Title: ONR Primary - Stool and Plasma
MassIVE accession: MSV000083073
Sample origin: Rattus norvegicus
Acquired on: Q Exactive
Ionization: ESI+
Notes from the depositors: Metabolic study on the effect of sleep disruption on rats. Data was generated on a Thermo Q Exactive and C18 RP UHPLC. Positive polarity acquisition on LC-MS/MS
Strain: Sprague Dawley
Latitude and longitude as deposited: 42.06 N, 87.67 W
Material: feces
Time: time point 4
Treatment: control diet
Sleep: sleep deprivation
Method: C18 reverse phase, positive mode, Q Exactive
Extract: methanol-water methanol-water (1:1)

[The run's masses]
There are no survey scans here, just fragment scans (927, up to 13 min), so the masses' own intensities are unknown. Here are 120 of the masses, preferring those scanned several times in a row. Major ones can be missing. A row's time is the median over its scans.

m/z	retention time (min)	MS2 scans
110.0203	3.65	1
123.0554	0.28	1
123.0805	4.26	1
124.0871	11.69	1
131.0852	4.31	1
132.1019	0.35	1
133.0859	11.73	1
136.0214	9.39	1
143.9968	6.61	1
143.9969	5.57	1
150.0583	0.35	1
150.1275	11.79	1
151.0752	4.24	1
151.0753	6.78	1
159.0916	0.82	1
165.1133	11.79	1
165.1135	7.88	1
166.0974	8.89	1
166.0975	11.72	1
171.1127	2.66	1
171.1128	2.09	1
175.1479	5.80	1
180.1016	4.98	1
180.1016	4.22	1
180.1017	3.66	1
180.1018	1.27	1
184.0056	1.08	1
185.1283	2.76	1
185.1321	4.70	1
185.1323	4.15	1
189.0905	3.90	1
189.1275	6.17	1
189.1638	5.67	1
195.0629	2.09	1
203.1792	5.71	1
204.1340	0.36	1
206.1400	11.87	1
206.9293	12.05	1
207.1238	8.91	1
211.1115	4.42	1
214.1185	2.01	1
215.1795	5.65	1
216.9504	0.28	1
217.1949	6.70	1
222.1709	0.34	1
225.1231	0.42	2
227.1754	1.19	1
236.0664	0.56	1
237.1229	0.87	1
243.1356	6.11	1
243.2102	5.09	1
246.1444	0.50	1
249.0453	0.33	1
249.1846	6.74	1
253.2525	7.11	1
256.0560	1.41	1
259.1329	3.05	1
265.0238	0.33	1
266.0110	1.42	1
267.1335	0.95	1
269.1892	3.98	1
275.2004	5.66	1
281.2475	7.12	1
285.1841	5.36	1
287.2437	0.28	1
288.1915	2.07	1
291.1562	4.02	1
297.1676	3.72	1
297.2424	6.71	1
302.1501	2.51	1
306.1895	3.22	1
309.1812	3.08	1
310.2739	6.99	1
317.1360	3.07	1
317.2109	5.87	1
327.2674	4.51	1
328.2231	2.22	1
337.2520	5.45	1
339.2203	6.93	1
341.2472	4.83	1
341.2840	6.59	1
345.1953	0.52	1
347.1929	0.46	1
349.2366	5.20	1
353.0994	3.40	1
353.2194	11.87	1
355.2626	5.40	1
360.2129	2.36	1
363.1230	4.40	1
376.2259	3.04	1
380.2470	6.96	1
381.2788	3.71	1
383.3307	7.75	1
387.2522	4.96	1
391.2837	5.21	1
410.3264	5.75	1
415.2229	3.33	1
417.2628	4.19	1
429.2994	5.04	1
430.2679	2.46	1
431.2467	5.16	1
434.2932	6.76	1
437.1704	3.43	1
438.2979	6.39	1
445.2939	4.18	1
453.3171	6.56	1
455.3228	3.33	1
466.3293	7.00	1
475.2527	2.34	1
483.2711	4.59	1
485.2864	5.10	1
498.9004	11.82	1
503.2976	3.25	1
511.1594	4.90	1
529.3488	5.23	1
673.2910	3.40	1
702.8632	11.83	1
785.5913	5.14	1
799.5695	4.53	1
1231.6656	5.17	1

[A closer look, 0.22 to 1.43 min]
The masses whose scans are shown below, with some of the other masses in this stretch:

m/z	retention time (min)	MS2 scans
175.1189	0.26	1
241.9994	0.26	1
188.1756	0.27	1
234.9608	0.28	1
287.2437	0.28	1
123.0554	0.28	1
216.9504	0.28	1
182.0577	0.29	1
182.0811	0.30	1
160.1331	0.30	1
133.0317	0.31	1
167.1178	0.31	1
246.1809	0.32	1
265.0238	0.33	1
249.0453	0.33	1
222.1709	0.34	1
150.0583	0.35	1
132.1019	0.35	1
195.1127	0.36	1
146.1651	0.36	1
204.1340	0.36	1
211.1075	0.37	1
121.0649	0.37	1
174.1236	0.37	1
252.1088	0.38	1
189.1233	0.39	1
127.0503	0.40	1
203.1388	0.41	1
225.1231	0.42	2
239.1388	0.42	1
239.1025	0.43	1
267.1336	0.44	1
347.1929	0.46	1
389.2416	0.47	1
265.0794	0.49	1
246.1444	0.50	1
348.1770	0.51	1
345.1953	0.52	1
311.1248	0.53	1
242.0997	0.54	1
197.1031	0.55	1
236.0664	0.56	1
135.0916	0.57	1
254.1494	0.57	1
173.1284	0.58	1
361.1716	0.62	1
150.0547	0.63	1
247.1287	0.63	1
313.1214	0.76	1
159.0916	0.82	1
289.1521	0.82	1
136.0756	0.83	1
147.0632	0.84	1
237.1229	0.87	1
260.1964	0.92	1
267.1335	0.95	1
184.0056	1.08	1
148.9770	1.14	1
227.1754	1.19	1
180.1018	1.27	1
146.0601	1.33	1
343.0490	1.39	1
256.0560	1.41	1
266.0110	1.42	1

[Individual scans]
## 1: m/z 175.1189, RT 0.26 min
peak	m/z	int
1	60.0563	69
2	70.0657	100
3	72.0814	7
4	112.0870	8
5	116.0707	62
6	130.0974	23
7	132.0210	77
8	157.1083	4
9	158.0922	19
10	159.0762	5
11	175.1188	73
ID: Ion formula C6H15N4O2+; adduct and structure open. Likely class: Carboxylic acids and derivatives. May be an in-source fragment.
Peak assignments: 70.0657: C4H8N+ loss of C2H7N3O2; 72.0814: C4H10N+ loss of C2H5N3O2; 112.0870: C5H10N3+ loss of CH5NO2; 116.0707: C5H10NO2+ loss of CH5N3; 130.0974: C5H12N3O+ loss of CH3NO; 157.1083: C6H13N4O+ loss of H2O; 158.0922: C6H12N3O2+ loss of NH3; 175.1188: precursor

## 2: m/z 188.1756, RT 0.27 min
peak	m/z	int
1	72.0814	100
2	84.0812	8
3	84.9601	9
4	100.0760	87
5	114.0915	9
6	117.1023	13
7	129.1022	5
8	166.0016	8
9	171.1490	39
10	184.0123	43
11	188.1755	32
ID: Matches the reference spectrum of N1-Acetylspermidine. Formula C9H21N3O, ion [M+H]+, structure CC(=O)NCCCNCCCCN. (Carboximidic acids and derivatives).
Peak assignments: 72.0814: C4H10N+ loss of C5H12N2O; 84.0812: C5H10N+ loss of C4H12N2O; 100.0760: C5H10NO+ loss of C4H12N2; 114.0915: C6H12NO+ loss of C3H10N2; 117.1023: C5H13N2O+ loss of C4H9N; 129.1022: C6H13N2O+ loss of C3H9N; 171.1490: C9H19N2O+ loss of NH3; 188.1755: precursor

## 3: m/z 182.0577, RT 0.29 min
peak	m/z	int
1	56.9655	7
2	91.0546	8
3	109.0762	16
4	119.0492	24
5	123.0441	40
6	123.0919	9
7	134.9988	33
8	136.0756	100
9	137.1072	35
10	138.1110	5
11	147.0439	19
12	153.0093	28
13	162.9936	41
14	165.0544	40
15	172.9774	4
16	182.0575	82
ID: Tentative composition C10H9NNaO+. Another ion of the same compound would help confirm this. Much of the strong signal is not assigned to this ion.

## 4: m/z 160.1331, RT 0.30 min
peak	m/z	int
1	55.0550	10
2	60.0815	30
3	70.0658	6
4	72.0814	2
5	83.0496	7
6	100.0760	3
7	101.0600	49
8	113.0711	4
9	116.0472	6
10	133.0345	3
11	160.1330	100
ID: Ion formula C8H18NO2+; adduct and structure open.
Peak assignments: 55.0550: C4H7+ loss of C4H11NO2; 60.0815: C3H10N+ loss of C5H8O2; 70.0658: C4H8N+ loss of C4H10O2; 72.0814: C4H10N+ loss of C4H8O2; 83.0496: C5H7O+; 100.0760: C5H10NO+ loss of C3H8O; 101.0600: C5H9O2+ loss of C3H9N; 160.1330: precursor

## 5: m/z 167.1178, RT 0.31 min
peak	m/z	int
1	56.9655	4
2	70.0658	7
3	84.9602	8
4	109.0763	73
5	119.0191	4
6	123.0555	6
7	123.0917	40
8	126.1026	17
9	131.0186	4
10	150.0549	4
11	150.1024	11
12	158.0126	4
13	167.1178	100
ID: Ion formula C9H15N2O+; adduct and structure open.
Peak assignments: 70.0658: C4H8N+ loss of C5H7NO; 109.0763: C6H9N2+ loss of C3H6O; 123.0555: C6H7N2O+ loss of C3H8; 123.0917: C7H11N2+ loss of C2H4O; 167.1178: precursor

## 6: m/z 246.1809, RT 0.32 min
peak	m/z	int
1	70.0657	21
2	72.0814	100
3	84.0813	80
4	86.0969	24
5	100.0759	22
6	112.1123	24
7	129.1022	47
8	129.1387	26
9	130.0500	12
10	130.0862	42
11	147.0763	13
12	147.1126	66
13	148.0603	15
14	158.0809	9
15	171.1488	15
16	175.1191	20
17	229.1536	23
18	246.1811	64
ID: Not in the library, but it fragments like Lysyl-Isoleucine (CCC(C)C(NC(=O)C(N)CCCCN)C(=O)O) offset by -14.0157 = -CH2. Formula C11H23N3O3, [M+H]+. The formula is firmer than the structure.
Peak assignments: 70.0657: C4H8N+ loss of C7H16N2O3; 72.0814: C4H10N+ loss of C7H14N2O3; 84.0813: C5H10N+ loss of C6H14N2O3; 86.0969: C5H12N+ loss of C6H12N2O3; 100.0759: C5H10NO+ loss of C6H14N2O2; 129.1022: C6H13N2O+ loss of C5H11NO2; 130.0500: C5H8NO3+ loss of C6H16N2; 130.0862: C6H12NO2+ loss of C5H12N2O; 147.0763: C5H11N2O3+ loss of C6H13N; 147.1126: C6H15N2O2+ loss of C5H9NO; 246.1811: precursor

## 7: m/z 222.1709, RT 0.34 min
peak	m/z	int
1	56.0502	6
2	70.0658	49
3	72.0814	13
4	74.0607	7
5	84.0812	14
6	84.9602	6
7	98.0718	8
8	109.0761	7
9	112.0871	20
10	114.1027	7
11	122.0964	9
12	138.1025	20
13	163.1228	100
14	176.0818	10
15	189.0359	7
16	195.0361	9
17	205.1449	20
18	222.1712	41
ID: Ion formula C11H20N5+; adduct and structure open.
Peak assignments: 56.0502: C3H6N+ loss of C8H14N4; 70.0658: C4H8N+ loss of C7H12N4; 72.0814: C4H10N+ loss of C7H10N4; 84.0812: C5H10N+ loss of C6H10N4; 98.0718: C4H8N3+ loss of C7H12N2; 109.0761: C6H9N2+ loss of C5H11N3; 112.0871: C5H10N3+ loss of C6H10N2; 114.1027: C5H12N3+ loss of C6H8N2; 122.0964: C8H12N+ loss of C3H8N4; 138.1025: C7H12N3+ loss of C4H8N2; 163.1228: C10H15N2+ loss of CH5N3; 205.1449: C11H17N4+ loss of NH3; 222.1712: precursor

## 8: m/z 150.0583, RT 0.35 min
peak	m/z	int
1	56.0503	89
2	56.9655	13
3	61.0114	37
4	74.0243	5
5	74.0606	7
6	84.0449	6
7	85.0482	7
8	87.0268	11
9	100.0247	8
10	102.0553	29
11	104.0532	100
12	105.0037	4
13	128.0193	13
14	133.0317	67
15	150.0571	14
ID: [M+H]+ of Methionine (C5H11NO2S); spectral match. CSCCC(N)C(=O)O. Class: Organic acids and derivatives > Carboxylic acids and derivatives.
Peak assignments: 56.0503: C3H6N+ loss of C2H6O2S; 61.0114: C2H5S+ loss of C3H7NO2; 74.0243: C2H4NO2+ loss of C3H8S; 74.0606: C3H8NO+ loss of C2H4OS; 84.0449: C4H6NO+; 87.0268: C4H7S+ loss of CH5NO2; 102.0553: C4H8NO2+ loss of CH4S; 104.0532: C4H10NS+ loss of CH2O2; 133.0317: C5H9O2S+ loss of NH3; 150.0571: precursor

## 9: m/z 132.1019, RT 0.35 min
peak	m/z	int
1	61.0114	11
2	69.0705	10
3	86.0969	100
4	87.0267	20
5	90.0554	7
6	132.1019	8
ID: Likely formula C6H13NO2 ([M+H]+, ion C6H14NO2+). Likely class: Carboxylic acids and derivatives.
Peak assignments: 69.0705: C5H9+ loss of CH5NO2; 86.0969: C5H12N+ loss of CH2O2; 90.0554: C3H8NO2+ loss of C3H6; 132.1019: precursor
Candidates for C6H13NO2 [M+H]+, with the chance of each: Leucine, CC(C)CC(N)C(=O)O, p=14%; Isoleucine, CCC(C)C(N)C(=O)O, p=13%; Norleucine, CCCCC(N)C(=O)O, p=3%; other, p=70%

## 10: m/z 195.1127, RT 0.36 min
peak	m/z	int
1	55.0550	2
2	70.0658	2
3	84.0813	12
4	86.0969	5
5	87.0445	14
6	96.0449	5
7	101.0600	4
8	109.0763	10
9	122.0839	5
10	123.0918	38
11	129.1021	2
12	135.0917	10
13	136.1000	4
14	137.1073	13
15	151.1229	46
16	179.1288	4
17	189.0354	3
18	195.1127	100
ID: Ion formula C10H15N2O2+; adduct and structure open.
Peak assignments: 55.0550: C4H7+ loss of C6H8N2O2; 70.0658: C4H8N+ loss of C6H7NO2; 84.0813: C5H10N+ loss of C5H5NO2; 86.0969: C5H12N+ loss of C5H3NO2; 87.0445: C4H7O2+ loss of C6H8N2; 96.0449: C5H6NO+ loss of C5H9NO; 101.0600: C5H9O2+ loss of C5H6N2; 109.0763: C6H9N2+ loss of C4H6O2; 122.0839: C7H10N2+•; 123.0918: C7H11N2+ loss of C3H4O2; 129.1021: C6H13N2O+ loss of C4H2O; 135.0917: C8H11N2+ loss of C2H4O2; 137.1073: C8H13N2+ loss of C2H2O2; 151.1229: C9H15N2+ loss of CO2; 195.1127: precursor

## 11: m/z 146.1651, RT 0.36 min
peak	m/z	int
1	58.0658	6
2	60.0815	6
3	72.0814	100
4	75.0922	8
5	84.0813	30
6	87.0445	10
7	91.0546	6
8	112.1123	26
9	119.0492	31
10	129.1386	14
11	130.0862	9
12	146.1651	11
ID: spermidine, NCCCCNCCCN; C7H19N3, [M+H]+. No standard was run.
Peak assignments: 58.0658: C3H8N+ loss of C4H12N2; 60.0815: C3H10N+ loss of C4H10N2; 72.0814: C4H10N+ loss of C3H10N2; 75.0922: C3H11N2+ loss of C4H9N; 129.1386: C7H17N2+ loss of NH3; 146.1651: precursor
Candidates for C7H19N3 [M+H]+, with the chance of each: spermidine, NCCCCNCCCN, p=91%; other, p=9%

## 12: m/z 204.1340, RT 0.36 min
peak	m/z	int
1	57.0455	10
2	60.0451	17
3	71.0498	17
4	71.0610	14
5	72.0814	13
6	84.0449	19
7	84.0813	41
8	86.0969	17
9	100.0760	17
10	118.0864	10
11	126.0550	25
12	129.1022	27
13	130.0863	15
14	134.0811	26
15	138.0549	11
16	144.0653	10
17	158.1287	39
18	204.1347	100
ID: Tentative composition C8H18N3O3+.
Peak assignments: 57.0455: C2H5N2+ loss of C6H13NO3; 60.0451: C2H6NO+ loss of C6H12N2O2; 71.0498: C4H7O+ loss of C4H11N3O2; 71.0610: C3H7N2+ loss of C5H11NO3; 72.0814: C4H10N+ loss of C4H8N2O3; 84.0449: C4H6NO+ loss of C4H12N2O2; 84.0813: C5H10N+ loss of C3H8N2O3; 86.0969: C5H12N+ loss of C3H6N2O3; 100.0760: C5H10NO+ loss of C3H8N2O2; 118.0864: C5H12NO2+ loss of C3H6N2O; 126.0550: C6H8NO2+; 129.1022: C6H13N2O+ loss of C2H5NO2; 130.0863: C6H12NO2+ loss of C2H6N2O; 134.0811: C5H12NO3+ loss of C3H6N2; 144.0653: C6H10NO3+ loss of C2H8N2; 158.1287: C7H16N3O+ loss of CH2O2; 204.1347: precursor

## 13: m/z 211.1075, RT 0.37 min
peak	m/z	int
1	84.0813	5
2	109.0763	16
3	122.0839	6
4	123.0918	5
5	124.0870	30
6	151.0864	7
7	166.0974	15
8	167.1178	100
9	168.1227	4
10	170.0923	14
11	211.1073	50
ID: Ion formula C10H15N2O3+; adduct and structure open.
Peak assignments: 84.0813: C5H10N+ loss of C5H5NO3; 109.0763: C6H9N2+ loss of C4H6O3; 123.0918: C7H11N2+ loss of C3H4O3; 151.0864: C8H11N2O+ loss of C2H4O2; 167.1178: C9H15N2O+ loss of CO2; 211.1073: precursor

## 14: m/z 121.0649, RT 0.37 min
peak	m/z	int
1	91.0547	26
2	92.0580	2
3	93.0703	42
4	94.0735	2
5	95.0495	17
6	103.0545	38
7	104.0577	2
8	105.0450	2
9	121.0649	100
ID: Ion formula C8H9O+; adduct and structure open.
Peak assignments: 91.0547: C7H7+ loss of CH2O; 93.0703: C7H9+ loss of CO; 95.0495: C6H7O+ loss of C2H2; 103.0545: C8H7+ loss of H2O; 121.0649: precursor

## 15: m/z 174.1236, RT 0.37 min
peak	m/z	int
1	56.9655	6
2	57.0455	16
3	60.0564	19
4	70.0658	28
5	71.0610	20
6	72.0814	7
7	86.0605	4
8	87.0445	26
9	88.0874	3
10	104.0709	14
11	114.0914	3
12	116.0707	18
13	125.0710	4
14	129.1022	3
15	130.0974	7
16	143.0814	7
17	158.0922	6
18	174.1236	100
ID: Likely formula C7H15N3O2 ([M+H]+, ion C7H16N3O2+).
Peak assignments: 57.0455: C2H5N2+ loss of C5H11NO2; 70.0658: C4H8N+ loss of C3H8N2O2; 71.0610: C3H7N2+ loss of C4H9NO2; 72.0814: C4H10N+ loss of C3H6N2O2; 86.0605: C4H8NO+ loss of C3H8N2O; 87.0445: C4H7O2+ loss of C3H9N3; 88.0874: C3H10N3+ loss of C4H6O2; 104.0709: C4H10NO2+ loss of C3H6N2; 114.0914: C6H12NO+ loss of CH4N2O; 116.0707: C5H10NO2+ loss of C2H6N2; 125.0710: C6H9N2O+; 129.1022: C6H13N2O+ loss of CH3NO; 130.0974: C5H12N3O+ loss of C2H4O; 143.0814: C6H11N2O2+ loss of CH5N; 158.0922: C6H12N3O2+ loss of CH4; 174.1236: precursor
Candidates for C7H15N3O2 [M+H]+, with the chance of each: CN=C(NC)NCCCC(=O)O (in silico), p=21%; other, p=79%

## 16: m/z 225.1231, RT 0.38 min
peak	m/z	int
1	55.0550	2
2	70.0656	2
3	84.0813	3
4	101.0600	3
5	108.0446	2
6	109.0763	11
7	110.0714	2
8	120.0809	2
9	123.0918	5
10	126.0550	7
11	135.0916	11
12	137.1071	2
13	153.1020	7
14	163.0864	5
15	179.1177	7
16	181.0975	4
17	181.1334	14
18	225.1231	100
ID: Ion formula C11H17N2O3+; adduct and structure open.
Peak assignments: 55.0550: C4H7+ loss of C7H10N2O3; 70.0656: C4H8N+ loss of C7H9NO3; 84.0813: C5H10N+ loss of C6H7NO3; 101.0600: C5H9O2+ loss of C6H8N2O; 108.0446: C6H6NO+ loss of C5H11NO2; 109.0763: C6H9N2+ loss of C5H8O3; 120.0809: C8H10N+ loss of C3H7NO3; 123.0918: C7H11N2+ loss of C4H6O3; 126.0550: C6H8NO2+ loss of C5H9NO; 135.0916: C8H11N2+ loss of C3H6O3; 137.1071: C8H13N2+ loss of C3H4O3; 153.1020: C8H13N2O+ loss of C3H4O2; 163.0864: C9H11N2O+ loss of C2H6O2; 179.1177: C10H15N2O+ loss of CH2O2; 181.0975: C9H13N2O2+ loss of C2H4O; 181.1334: C10H17N2O+ loss of CO2; 225.1231: precursor

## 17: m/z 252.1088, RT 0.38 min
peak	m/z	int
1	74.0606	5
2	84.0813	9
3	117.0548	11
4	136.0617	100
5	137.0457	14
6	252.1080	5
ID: C10H13N5O3, [M+H]+: Deoxyadenosine or an isomer (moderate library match). Nc1ncnc2c1ncn2C1CC(O)C(CO)O1 The isomer 5'-deoxyadenosine (CC1OC(n2cnc3c(N)ncnc32)C(O)C1O) fits about as well. (Purine nucleosides).
Peak assignments: 117.0548: C5H9O3+ loss of C5H5N5; 136.0617: C5H6N5+ loss of C5H8O3; 252.1080: precursor

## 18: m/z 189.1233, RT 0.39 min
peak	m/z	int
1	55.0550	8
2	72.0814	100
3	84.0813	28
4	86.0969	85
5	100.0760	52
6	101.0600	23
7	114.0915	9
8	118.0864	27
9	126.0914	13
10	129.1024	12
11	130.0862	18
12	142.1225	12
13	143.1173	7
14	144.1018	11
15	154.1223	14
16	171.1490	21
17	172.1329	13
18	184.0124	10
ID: Ion formula C8H17N2O3+; adduct and structure open. Likely class: Carboxylic acids and derivatives. May be an in-source fragment.
Peak assignments: 55.0550: C4H7+ loss of C4H10N2O3; 72.0814: C4H10N+ loss of C4H7NO3; 84.0813: C5H10N+ loss of C3H7NO3; 86.0969: C5H12N+ loss of C3H5NO3; 100.0760: C5H10NO+ loss of C3H7NO2; 101.0600: C5H9O2+ loss of C3H8N2O; 114.0915: C6H12NO+ loss of C2H5NO2; 118.0864: C5H12NO2+ loss of C3H5NO; 126.0914: C7H12NO+ loss of CH5NO2; 129.1024: C6H13N2O+ loss of C2H4O2; 130.0862: C6H12NO2+ loss of C2H5NO; 143.1173: C7H15N2O+ loss of CH2O2; 144.1018: C7H14NO2+ loss of CH3NO

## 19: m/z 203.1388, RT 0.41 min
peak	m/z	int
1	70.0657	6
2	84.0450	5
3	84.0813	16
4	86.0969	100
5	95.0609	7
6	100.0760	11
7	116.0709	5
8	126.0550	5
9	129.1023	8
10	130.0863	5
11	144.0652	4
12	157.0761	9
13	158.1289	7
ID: Ion formula C9H19N2O3+; adduct and structure open. Likely class: Carboxylic acids and derivatives.
Peak assignments: 70.0657: C4H8N+ loss of C5H11NO3; 84.0450: C4H6NO+ loss of C5H13NO2; 84.0813: C5H10N+ loss of C4H9NO3; 86.0969: C5H12N+ loss of C4H7NO3; 95.0609: C5H7N2+; 100.0760: C5H10NO+ loss of C4H9NO2; 116.0709: C5H10NO2+ loss of C4H9NO; 126.0550: C6H8NO2+; 129.1023: C6H13N2O+ loss of C3H6O2; 130.0863: C6H12NO2+ loss of C3H7NO; 144.0652: C6H10NO3+ loss of C3H9N

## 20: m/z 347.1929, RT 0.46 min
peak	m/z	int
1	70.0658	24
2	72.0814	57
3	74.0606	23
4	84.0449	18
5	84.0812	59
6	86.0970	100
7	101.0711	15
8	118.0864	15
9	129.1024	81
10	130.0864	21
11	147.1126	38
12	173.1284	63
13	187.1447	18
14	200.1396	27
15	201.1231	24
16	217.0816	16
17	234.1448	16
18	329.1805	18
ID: Likely formula C14H26N4O6 ([M+H]+, ion C14H27N4O6+). Likely class: Polypeptides.
Peak assignments: 70.0658: C4H8N+; 72.0814: C4H10N+; 74.0606: C3H8NO+; 84.0449: C4H6NO+; 84.0812: C5H10N+; 86.0970: C5H12N+; 101.0711: C4H9N2O+; 118.0864: C5H12NO2+; 129.1024: C6H13N2O+; 130.0864: C6H12NO2+; 147.1126: C6H15N2O2+; 173.1284: C8H17N2O2+ loss of C6H10N2O4; 187.1447: C9H19N2O2+ loss of C5H8N2O4; 200.1396: C9H18N3O2+ loss of C5H9NO4; 201.1231: C9H17N2O3+ loss of C5H10N2O3; 217.0816: C8H13N2O5+ loss of C6H14N2O; 234.1448: C9H20N3O4+ loss of C5H7NO2

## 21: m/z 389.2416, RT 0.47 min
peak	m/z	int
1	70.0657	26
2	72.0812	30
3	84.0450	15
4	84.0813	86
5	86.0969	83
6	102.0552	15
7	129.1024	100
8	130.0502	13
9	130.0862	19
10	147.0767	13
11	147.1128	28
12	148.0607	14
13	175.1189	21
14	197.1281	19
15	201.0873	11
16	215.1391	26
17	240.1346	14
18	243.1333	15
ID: Fragments with one fitting formula: 148.0607 C5H10NO4+, 147.1128 C6H15N2O2+, 147.0767 C5H11N2O3+, 130.0862 C6H12NO2+, 130.0502 C5H8NO3+, 129.1024 C6H13N2O+, 102.0552 C4H8NO2+, 86.0969 C5H12N+, 84.0813 C5H10N+, 84.0450 C4H6NO+, 72.0812 C4H10N+, 70.0657 C4H8N+. Commonly read as 86.0969 (leucine or isoleucine immonium), 84.0813 (lysine or pipecolate immonium), 84.0450 (glutamate or glutamine fragment), though other structures fit. Candidate ion formulas, none certain: C22H33N2O4+, score 0.12.

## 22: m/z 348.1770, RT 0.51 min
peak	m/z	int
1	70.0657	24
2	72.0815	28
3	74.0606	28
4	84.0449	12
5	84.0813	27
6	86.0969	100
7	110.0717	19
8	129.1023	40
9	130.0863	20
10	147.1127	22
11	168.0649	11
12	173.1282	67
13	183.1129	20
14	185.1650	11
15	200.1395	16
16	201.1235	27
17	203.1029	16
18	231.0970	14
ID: Likely formula C14H25N3O7 ([M+H]+, ion C14H26N3O7+). Likely class: Polypeptides. This scan alone may not settle the call.
Peak assignments: 70.0657: C4H8N+; 72.0815: C4H10N+; 74.0606: C3H8NO+; 84.0449: C4H6NO+; 84.0813: C5H10N+; 86.0969: C5H12N+; 110.0717: C5H8N3+; 129.1023: C6H13N2O+; 130.0863: C6H12NO2+; 147.1127: C6H15N2O2+; 168.0649: C8H10NO3+ loss of C6H16N2O4; 173.1282: C8H17N2O2+ loss of C6H9NO5; 183.1129: C9H15N2O2+ loss of C5H11NO5; 185.1650: C10H21N2O+ loss of C4H5NO6; 200.1395: C9H18N3O2+ loss of C5H8O5; 201.1235: C9H17N2O3+ loss of C5H9NO4; 203.1029: C8H15N2O4+ loss of C6H11NO3; 231.0970: C9H15N2O5+ loss of C5H11NO2
Candidates for C14H25N3O7 [M+H]+, with the chance of each: Leu-Ser-Glu, CC(C)CC(N)C(=O)NC(CO)C(=O)NC(CCC(=O)O)C(=O)O, p=12%; other, p=88%

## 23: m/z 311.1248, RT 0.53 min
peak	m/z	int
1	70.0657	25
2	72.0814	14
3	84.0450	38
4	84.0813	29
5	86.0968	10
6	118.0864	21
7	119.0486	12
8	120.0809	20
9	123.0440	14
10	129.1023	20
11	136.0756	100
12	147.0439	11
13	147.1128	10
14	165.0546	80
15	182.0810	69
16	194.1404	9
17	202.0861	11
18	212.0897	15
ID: C14H18N2O6, [M+H]+: Glutamyltyrosine or an isomer (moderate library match). NC(CCC(=O)NC(Cc1ccc(O)cc1)C(=O)O)C(=O)O Ambiguous: alpha-Glutamyl-Tyrosine (NC(CCC(=O)O)C(=O)NC(Cc1ccc(O)cc1)C(=O)O) fits too.
Peak assignments: 84.0450: C4H6NO+; 119.0486: C8H7O+ loss of C6H12N2O5; 123.0440: C7H7O2+ loss of C7H12N2O4; 136.0756: C8H10NO+ loss of C6H9NO5; 147.0439: C9H7O2+ loss of C5H12N2O4; 165.0546: C9H9O3+ loss of C5H10N2O3; 182.0810: C9H12NO3+ loss of C5H7NO3; 202.0861: C12H12NO2+ loss of C2H7NO4

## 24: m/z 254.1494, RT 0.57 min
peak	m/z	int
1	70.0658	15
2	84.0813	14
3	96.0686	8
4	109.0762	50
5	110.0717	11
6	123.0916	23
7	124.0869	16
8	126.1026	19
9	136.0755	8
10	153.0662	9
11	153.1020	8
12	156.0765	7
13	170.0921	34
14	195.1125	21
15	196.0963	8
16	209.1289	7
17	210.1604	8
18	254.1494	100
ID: Likely formula C12H19N3O3 ([M+H]+, ion C12H20N3O3+). Likely class: Carboxylic acids and derivatives.
Peak assignments: 70.0658: C4H8N+ loss of C8H12N2O3; 84.0813: C5H10N+ loss of C7H10N2O3; 109.0762: C6H9N2+ loss of C6H11NO3; 110.0717: C5H8N3+ loss of C7H12O3; 123.0916: C7H11N2+ loss of C5H9NO3; 124.0869: C6H10N3+ loss of C6H10O3; 126.1026: C6H12N3+ loss of C6H8O3; 136.0755: C8H10NO+ loss of C4H10N2O2; 153.0662: C7H9N2O2+ loss of C5H11NO; 153.1020: C8H13N2O+ loss of C4H7NO2; 156.0765: C6H10N3O2+ loss of C6H10O; 170.0921: C7H12N3O2+ loss of C5H8O; 195.1125: C10H15N2O2+ loss of C2H5NO; 196.0963: C10H14NO3+ loss of C2H6N2; 209.1289: C11H17N2O2+ loss of CH3NO; 210.1604: C11H20N3O+ loss of CO2; 254.1494: precursor
Candidates for C12H19N3O3 [M+H]+, with the chance of each: CCCCC(=O)NC(Cc1cncn1C)C(=O)O (in silico), p=20%; CC(C)CC(=O)NC(Cc1cncn1C)C(=O)O (in silico), p=4%; CC(=O)CC(C)NC(Cc1cncn1C)C(=O)O, p=3%; other, p=73%

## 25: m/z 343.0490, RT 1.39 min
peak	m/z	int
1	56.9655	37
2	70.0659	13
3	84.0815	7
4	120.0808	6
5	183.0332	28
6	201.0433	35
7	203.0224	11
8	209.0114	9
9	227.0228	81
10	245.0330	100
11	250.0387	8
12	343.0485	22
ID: Reads as metal adduct ion.

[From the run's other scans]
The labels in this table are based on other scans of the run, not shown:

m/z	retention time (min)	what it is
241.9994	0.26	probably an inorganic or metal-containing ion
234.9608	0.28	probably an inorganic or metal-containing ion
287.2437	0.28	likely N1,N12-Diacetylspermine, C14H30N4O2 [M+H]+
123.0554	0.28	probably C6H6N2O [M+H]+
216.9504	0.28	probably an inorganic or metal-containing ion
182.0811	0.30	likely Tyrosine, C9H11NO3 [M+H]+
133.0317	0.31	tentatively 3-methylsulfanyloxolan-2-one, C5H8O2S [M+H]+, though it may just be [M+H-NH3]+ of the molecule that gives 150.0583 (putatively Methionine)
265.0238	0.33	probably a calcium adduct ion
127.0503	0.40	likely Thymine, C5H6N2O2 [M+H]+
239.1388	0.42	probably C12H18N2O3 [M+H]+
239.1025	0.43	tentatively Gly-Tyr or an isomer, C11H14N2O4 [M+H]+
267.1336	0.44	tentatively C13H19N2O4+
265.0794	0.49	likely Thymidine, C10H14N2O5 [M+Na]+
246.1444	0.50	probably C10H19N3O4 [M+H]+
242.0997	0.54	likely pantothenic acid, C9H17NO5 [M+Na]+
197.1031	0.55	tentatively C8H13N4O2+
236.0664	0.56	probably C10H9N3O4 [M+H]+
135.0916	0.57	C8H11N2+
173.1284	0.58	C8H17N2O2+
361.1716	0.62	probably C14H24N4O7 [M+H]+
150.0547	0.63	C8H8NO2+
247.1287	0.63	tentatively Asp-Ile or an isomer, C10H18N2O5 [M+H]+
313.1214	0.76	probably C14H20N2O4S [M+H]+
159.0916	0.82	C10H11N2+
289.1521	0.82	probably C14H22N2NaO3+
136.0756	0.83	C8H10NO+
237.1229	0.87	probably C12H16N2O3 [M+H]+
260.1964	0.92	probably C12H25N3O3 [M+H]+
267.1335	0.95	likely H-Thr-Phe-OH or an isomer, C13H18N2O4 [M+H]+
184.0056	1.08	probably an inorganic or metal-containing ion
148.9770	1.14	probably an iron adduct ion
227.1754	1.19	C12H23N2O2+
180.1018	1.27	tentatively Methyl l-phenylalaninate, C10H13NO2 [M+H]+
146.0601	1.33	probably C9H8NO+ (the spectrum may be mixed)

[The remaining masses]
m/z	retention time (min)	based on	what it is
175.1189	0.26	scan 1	C6H15N4O2+
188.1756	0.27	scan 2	putatively N1-Acetylspermidine, C9H21N3O [M+H]+
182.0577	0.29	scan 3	tentatively C10H9NNaO+ (the spectrum may be mixed)
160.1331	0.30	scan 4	C8H18NO2+
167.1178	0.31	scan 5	C9H15N2O+
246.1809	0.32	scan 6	probably C11H23N3O3 [M+H]+
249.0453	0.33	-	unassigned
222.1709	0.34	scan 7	C11H20N5+
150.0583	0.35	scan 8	putatively Methionine, C5H11NO2S [M+H]+
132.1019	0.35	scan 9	probably C6H13NO2 [M+H]+
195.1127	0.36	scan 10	C10H15N2O2+
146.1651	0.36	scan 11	spermidine, C7H19N3 [M+H]+
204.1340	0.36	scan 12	tentatively C8H18N3O3+
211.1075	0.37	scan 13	C10H15N2O3+
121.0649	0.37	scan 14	C8H9O+
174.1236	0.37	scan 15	probably C7H15N3O2 [M+H]+
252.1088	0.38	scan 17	tentatively Deoxyadenosine or an isomer, C10H13N5O3 [M+H]+
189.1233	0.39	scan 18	C8H17N2O3+
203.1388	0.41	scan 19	C9H19N2O3+
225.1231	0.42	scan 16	C11H17N2O3+
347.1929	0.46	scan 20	probably C14H26N4O6 [M+H]+
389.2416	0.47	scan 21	unassigned
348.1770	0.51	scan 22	probably C14H25N3O7 [M+H]+
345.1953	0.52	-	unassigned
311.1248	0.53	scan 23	tentatively Glutamyltyrosine or an isomer, C14H18N2O6 [M+H]+
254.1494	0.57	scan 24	probably C12H19N3O3 [M+H]+
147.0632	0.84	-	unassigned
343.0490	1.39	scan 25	probably a metal adduct ion
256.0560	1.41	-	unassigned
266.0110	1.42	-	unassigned